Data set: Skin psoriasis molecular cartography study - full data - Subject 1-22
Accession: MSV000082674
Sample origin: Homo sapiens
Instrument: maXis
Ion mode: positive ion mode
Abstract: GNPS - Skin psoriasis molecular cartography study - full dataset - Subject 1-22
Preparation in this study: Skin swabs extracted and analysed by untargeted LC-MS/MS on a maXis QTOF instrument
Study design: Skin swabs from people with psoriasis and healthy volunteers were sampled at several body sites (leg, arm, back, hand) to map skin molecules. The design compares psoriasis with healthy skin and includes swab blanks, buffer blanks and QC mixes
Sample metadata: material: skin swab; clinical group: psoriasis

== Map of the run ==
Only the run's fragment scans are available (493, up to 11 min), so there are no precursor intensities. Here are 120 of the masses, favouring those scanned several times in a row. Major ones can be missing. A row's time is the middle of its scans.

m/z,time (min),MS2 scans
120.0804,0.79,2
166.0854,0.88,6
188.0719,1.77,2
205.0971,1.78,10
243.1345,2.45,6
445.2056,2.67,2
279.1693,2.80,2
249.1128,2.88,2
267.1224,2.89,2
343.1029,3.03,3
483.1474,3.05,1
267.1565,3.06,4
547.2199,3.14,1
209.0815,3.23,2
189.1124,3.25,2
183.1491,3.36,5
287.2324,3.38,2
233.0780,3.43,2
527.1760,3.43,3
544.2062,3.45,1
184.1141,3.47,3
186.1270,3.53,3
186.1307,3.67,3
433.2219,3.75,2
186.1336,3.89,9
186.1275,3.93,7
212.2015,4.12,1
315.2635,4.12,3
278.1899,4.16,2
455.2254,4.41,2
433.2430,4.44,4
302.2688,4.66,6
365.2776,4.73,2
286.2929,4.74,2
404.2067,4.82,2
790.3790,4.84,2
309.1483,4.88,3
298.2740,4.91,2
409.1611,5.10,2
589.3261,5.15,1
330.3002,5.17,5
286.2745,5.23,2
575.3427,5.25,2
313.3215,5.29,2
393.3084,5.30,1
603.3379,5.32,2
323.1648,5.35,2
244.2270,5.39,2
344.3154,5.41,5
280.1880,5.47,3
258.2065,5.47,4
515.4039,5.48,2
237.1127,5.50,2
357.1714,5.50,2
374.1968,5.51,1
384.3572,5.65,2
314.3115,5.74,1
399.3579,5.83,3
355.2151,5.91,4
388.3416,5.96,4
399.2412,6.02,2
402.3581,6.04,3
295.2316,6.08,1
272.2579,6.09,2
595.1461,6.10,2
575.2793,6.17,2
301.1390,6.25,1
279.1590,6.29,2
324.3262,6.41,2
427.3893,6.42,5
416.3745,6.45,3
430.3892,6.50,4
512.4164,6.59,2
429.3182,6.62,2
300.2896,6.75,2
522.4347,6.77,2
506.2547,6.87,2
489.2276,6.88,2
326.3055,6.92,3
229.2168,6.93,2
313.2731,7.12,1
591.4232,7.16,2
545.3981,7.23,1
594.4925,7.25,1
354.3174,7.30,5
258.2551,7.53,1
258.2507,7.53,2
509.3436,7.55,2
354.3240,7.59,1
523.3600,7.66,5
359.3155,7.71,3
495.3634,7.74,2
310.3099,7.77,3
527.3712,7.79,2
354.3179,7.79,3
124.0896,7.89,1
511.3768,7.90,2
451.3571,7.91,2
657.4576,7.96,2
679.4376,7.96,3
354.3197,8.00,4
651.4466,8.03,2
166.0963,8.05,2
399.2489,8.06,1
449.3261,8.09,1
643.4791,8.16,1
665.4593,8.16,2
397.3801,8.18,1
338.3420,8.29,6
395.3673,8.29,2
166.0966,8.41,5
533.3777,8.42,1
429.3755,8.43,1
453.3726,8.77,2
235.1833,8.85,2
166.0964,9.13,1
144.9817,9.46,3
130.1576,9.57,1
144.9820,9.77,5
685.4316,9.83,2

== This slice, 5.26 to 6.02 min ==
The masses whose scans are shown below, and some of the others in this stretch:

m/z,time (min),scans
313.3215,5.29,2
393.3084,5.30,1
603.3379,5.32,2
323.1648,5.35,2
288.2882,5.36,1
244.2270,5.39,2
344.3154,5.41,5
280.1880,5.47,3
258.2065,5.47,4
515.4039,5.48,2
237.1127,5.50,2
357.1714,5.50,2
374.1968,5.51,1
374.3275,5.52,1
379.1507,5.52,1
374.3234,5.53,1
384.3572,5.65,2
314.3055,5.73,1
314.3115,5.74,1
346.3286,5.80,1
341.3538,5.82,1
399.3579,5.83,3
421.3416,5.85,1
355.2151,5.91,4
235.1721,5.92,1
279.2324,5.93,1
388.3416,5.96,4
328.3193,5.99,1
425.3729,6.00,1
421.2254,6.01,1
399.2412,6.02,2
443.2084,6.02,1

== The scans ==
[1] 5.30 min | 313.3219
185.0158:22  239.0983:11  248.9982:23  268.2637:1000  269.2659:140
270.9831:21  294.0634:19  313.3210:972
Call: [M+H]+ of C19H40N2O; probably N-[3-(dimethylamino)propyl]tetradecanamide, CCCCCCCCCCCCCC(=O)NCCCN(C)C or a near isomer. Confidence 0.81. Class: Fatty Acyls.

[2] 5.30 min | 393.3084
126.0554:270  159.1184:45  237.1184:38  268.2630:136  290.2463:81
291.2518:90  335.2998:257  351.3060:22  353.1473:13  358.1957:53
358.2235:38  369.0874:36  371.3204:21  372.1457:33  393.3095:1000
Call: Tentative composition C21H42N2NaO3+. This ion alone may not settle the call. Confidence 0.87.

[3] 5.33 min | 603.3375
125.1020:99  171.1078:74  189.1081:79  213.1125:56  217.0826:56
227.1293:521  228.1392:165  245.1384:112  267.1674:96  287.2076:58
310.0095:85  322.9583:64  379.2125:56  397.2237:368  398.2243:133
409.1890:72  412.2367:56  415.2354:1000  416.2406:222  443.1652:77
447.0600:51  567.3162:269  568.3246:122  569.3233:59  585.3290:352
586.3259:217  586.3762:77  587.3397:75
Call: Fragment formulas: 585.3290 C30H49O11+, 415.2354 C21H35O8+, 397.2237 C21H33O7+, 227.1293 C12H19O4+. Tentative composition C30H51O12+.

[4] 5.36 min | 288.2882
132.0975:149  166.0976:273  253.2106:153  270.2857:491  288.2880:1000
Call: Ion formula C17H38NO2+; adduct and structure open. This scan alone may not settle the call.

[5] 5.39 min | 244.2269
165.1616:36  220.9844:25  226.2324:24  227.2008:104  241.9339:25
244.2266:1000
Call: Ion formula C14H30NO2+; adduct and structure open.

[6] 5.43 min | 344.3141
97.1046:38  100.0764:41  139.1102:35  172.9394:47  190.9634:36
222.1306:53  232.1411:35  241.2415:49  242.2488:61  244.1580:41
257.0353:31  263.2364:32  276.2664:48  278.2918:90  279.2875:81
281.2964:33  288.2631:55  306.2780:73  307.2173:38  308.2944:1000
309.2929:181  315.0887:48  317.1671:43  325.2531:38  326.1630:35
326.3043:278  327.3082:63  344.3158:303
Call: Likely formula C20H41NO3 ([M+H]+, ion C20H42NO3+). This scan alone may not settle the call. Confidence 0.82.

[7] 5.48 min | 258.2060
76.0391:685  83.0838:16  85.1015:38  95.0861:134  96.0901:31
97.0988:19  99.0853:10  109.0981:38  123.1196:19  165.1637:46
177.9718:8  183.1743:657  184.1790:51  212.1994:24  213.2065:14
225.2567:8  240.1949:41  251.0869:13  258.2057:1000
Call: [M+H]+ of C14H27NO3. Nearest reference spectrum N-Lauroylglycine, C(CCCCCCCC)CCC(=O)NCC(=O)O; the fit is partial, so an isomer is as likely. Chain, branch and double-bond positions are not determined. Class: Carboxylic acids and derivatives.

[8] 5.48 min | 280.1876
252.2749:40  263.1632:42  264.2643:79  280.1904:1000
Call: Appears at about the same time as scan 7, and together they fit one molecule, C14H27NO3, as [M+H]+ there and [M+Na]+ here. So this ion is probably C14H27NNaO3+.

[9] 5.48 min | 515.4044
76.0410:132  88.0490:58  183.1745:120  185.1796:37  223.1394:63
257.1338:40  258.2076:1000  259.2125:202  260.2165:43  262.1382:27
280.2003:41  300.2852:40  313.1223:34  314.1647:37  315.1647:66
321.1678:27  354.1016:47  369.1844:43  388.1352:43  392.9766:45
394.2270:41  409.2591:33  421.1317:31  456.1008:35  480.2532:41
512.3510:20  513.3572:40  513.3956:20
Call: Elutes with scan 7, and together they fit one molecule, C14H27NO3, as [M+H]+ there and [2M+H]+ here. [2M+H]+ of C14H27NO3; a weak lead is N-Lauroylglycine, CCCCCCCCCCCC(=O)NCC(=O)O or something close to it. This ion alone may not settle the call. Confidence 0.57.

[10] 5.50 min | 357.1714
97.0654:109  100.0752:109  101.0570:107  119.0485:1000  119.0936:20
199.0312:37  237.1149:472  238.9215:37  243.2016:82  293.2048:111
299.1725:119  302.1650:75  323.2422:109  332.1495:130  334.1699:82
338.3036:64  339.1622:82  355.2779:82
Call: Tentative composition C21H25O5+. This scan alone may not settle the call. Much of the strong signal is not assigned to this ion.

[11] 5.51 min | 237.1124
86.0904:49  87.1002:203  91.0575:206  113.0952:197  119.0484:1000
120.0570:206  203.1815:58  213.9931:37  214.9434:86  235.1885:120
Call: Likely formula C13H16O4 ([M+H]+, ion C13H17O4+). This scan alone may not settle the call. Confidence 0.77.

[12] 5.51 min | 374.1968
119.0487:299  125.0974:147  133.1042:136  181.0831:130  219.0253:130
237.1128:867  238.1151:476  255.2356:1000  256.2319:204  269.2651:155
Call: Tentative composition C21H28NO5+. This ion alone may not settle the call.

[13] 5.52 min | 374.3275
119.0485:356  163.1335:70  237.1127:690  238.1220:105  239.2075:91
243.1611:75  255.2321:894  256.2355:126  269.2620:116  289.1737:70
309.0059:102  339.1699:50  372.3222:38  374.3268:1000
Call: Assigned ions: 255.2321 C16H31O2+, 163.1335 C8H19O3+, 119.0485 C8H7O+. [M]+ of C21H44NO4; a weak lead is bis(2-hydroxyethyl)-methyl-(2-tetradecanoyloxyethyl)azanium, CCCCCCCCCCCCCC(=O)OCC[N+](C)(CCO)CCO or something close to it. Confidence 0.53.

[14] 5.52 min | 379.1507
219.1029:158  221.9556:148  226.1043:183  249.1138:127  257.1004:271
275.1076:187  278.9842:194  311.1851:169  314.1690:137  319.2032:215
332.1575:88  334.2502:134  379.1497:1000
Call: Tentative composition C21H24NaO5+. This ion alone may not settle the call.

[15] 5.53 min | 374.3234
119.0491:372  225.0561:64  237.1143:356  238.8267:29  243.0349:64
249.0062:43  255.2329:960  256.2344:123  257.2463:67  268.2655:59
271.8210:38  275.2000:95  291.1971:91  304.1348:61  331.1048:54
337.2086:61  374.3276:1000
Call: Tentative composition C21H44NO4+. This scan alone may not settle the call. Confidence 0.72.

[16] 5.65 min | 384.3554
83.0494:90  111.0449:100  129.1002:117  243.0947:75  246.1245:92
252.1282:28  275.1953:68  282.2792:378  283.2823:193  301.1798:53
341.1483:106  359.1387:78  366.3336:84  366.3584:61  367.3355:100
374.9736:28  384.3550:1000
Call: Tentative composition C22H46N3O2+. This scan alone may not settle the call.

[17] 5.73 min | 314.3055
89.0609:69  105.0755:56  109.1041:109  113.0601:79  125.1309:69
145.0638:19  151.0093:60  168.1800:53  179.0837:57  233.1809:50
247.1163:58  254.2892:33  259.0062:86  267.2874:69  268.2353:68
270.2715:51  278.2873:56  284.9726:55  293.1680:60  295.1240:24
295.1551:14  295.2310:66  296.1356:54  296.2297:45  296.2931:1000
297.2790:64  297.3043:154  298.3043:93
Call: Fragment formulas: 296.2931 C19H38NO+, 113.0601 C6H9O2+. Likely formula C19H39NO2 ([M+H]+, ion C19H40NO2+). Confidence 0.89.

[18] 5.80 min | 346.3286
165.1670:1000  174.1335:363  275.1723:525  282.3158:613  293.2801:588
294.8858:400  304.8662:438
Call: Tentative composition C20H44NO3+. This scan alone may not settle the call.

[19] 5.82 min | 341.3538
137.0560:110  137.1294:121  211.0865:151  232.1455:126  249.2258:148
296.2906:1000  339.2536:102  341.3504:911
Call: Ion formula C21H45N2O+; adduct and structure open. This scan alone may not settle the call. Much of the strong signal is not assigned to this ion.

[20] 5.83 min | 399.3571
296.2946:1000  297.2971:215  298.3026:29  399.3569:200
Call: [M+H]+ of C23H46N2O3; probably pendecamaine, CCCCCCCCCCCCCCCC(=O)NCCC[N+](C)(C)CC(=O)[O-] or a near isomer. Confidence 0.80. Class: Carboxylic acids and derivatives.

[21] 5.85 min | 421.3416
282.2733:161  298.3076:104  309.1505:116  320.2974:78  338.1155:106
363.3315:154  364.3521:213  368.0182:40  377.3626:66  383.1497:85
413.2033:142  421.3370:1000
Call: Comes out with scan 20, and the two masses fit one molecule, C23H46N2O3, as [M+H]+ there and [M+Na]+ here. That would make the ion C23H46N2NaO3+.

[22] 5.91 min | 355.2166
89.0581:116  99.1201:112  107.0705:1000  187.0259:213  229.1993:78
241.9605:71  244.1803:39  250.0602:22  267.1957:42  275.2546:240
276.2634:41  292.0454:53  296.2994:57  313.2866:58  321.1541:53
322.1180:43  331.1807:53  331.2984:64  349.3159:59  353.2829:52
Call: Tentative composition C16H35O6S+. This ion alone may not settle the call. Confidence 0.61.

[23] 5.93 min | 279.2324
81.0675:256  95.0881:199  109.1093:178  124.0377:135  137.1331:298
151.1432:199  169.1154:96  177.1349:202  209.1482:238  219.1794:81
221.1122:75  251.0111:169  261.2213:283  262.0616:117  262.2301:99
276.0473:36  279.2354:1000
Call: Neutral losses: H2O to 261.2213. By mass alone: 137.1331 C10H17+.

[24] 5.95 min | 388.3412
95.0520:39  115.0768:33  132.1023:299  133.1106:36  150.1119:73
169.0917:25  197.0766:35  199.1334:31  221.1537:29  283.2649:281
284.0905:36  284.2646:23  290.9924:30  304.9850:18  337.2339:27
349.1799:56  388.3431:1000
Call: Tentative composition C22H46NO4+. This scan alone may not settle the call. Confidence 0.77.

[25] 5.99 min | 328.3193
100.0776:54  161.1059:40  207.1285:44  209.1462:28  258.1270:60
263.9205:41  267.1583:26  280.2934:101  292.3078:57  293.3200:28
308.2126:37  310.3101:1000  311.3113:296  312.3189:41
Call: Tentative composition C20H42NO2+. Confidence 0.87.
Ranked candidates for C20H41NO2 [M+H]+:
N,N-Dimethylsphingosine, CCCCCCCCCCCCCC=CC(O)C(CO)N(C)C (16%)
12-hydroxy-N,N-dimethyloctadecanamide, CCCCCCC(O)CCCCCCCCCCC(=O)N(C)C (4%)
NAE 18:0, CCCCCCCCCCCCCCCCCC(=O)NCCO (3%)
not listed (77%)

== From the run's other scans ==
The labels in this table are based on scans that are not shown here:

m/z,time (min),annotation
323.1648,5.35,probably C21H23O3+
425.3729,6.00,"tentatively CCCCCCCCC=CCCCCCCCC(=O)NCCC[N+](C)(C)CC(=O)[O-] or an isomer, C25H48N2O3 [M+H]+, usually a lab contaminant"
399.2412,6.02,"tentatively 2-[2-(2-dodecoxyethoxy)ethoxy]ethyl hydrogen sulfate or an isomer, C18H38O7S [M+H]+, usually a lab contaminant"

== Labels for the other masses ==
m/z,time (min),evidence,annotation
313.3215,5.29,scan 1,"likely N-[3-(dimethylamino)propyl]tetradecanamide or an isomer, C19H40N2O [M+H]+, usually a lab contaminant"
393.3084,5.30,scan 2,tentatively C21H42N2NaO3+
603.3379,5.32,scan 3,tentatively C30H51O12+
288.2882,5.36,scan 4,probably C17H38NO2+
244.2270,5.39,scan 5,probably C14H30NO2+
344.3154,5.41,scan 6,probably C20H41NO3 [M+H]+
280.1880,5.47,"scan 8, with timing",probably [M+Na]+ of the molecule that gives 258.2065 (tentatively N-Lauroylglycine or an isomer)
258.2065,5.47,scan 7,"tentatively N-Lauroylglycine or an isomer, C14H27NO3 [M+H]+"
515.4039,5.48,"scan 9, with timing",probably [2M+H]+ of the molecule that gives 258.2065 (tentatively N-Lauroylglycine or an isomer)
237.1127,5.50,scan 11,probably C13H16O4 [M+H]+
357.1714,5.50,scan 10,tentatively C21H25O5+ (the spectrum may be mixed)
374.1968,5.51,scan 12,tentatively C21H28NO5+
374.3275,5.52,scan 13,"tentatively bis(2-hydroxyethyl)-methyl-(2-tetradecanoyloxyethyl)azanium or an isomer, C21H44NO4 [M]+, usually a lab contaminant"
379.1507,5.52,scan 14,tentatively C21H24NaO5+
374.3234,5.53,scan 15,tentatively C21H44NO4+
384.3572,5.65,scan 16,tentatively C22H46N3O2+
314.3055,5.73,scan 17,probably C19H39NO2 [M+H]+
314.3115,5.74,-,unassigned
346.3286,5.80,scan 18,tentatively C20H44NO3+
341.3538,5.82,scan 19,probably C21H45N2O+ (the spectrum may be mixed)
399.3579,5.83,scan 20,"likely pendecamaine or an isomer, C23H46N2O3 [M+H]+, usually a lab contaminant"
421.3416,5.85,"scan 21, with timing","probably [M+Na]+ of the molecule that gives 399.3579 (likely pendecamaine or an isomer), usually a lab contaminant"
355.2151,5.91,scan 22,tentatively C16H35O6S+
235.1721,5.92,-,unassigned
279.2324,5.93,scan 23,unassigned
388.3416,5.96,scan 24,tentatively C22H46NO4+
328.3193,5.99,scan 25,tentatively C20H42NO2+
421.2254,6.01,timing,"probably [M+Na]+ of the molecule that gives 399.2412 (C18H38O7S), usually a lab contaminant"
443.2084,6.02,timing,"probably [M+2Na-H]+ of the molecule that gives 399.2412 (C18H38O7S), usually a lab contaminant"

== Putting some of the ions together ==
- At 5.47 min, 3 masses probably come from one molecule, tentatively N-Lauroylglycine or an isomer (C14H27NO3): 258.2065 [M+H]+, 280.1880 [M+Na]+ and 515.4039 [2M+H]+.
- At 5.83 min, 2 masses probably come from one molecule, likely pendecamaine or an isomer (C23H46N2O3), usually a lab contaminant: 399.3579 [M+H]+ and 421.3416 [M+Na]+.
- At 6.02 min, 3 masses probably come from one molecule, tentatively 2-[2-(2-dodecoxyethoxy)ethoxy]ethyl hydrogen sulfate or an isomer (C18H38O7S), usually a lab contaminant: 399.2412 [M+H]+, 421.2254 [M+Na]+ and 443.2084 [M+2Na-H]+.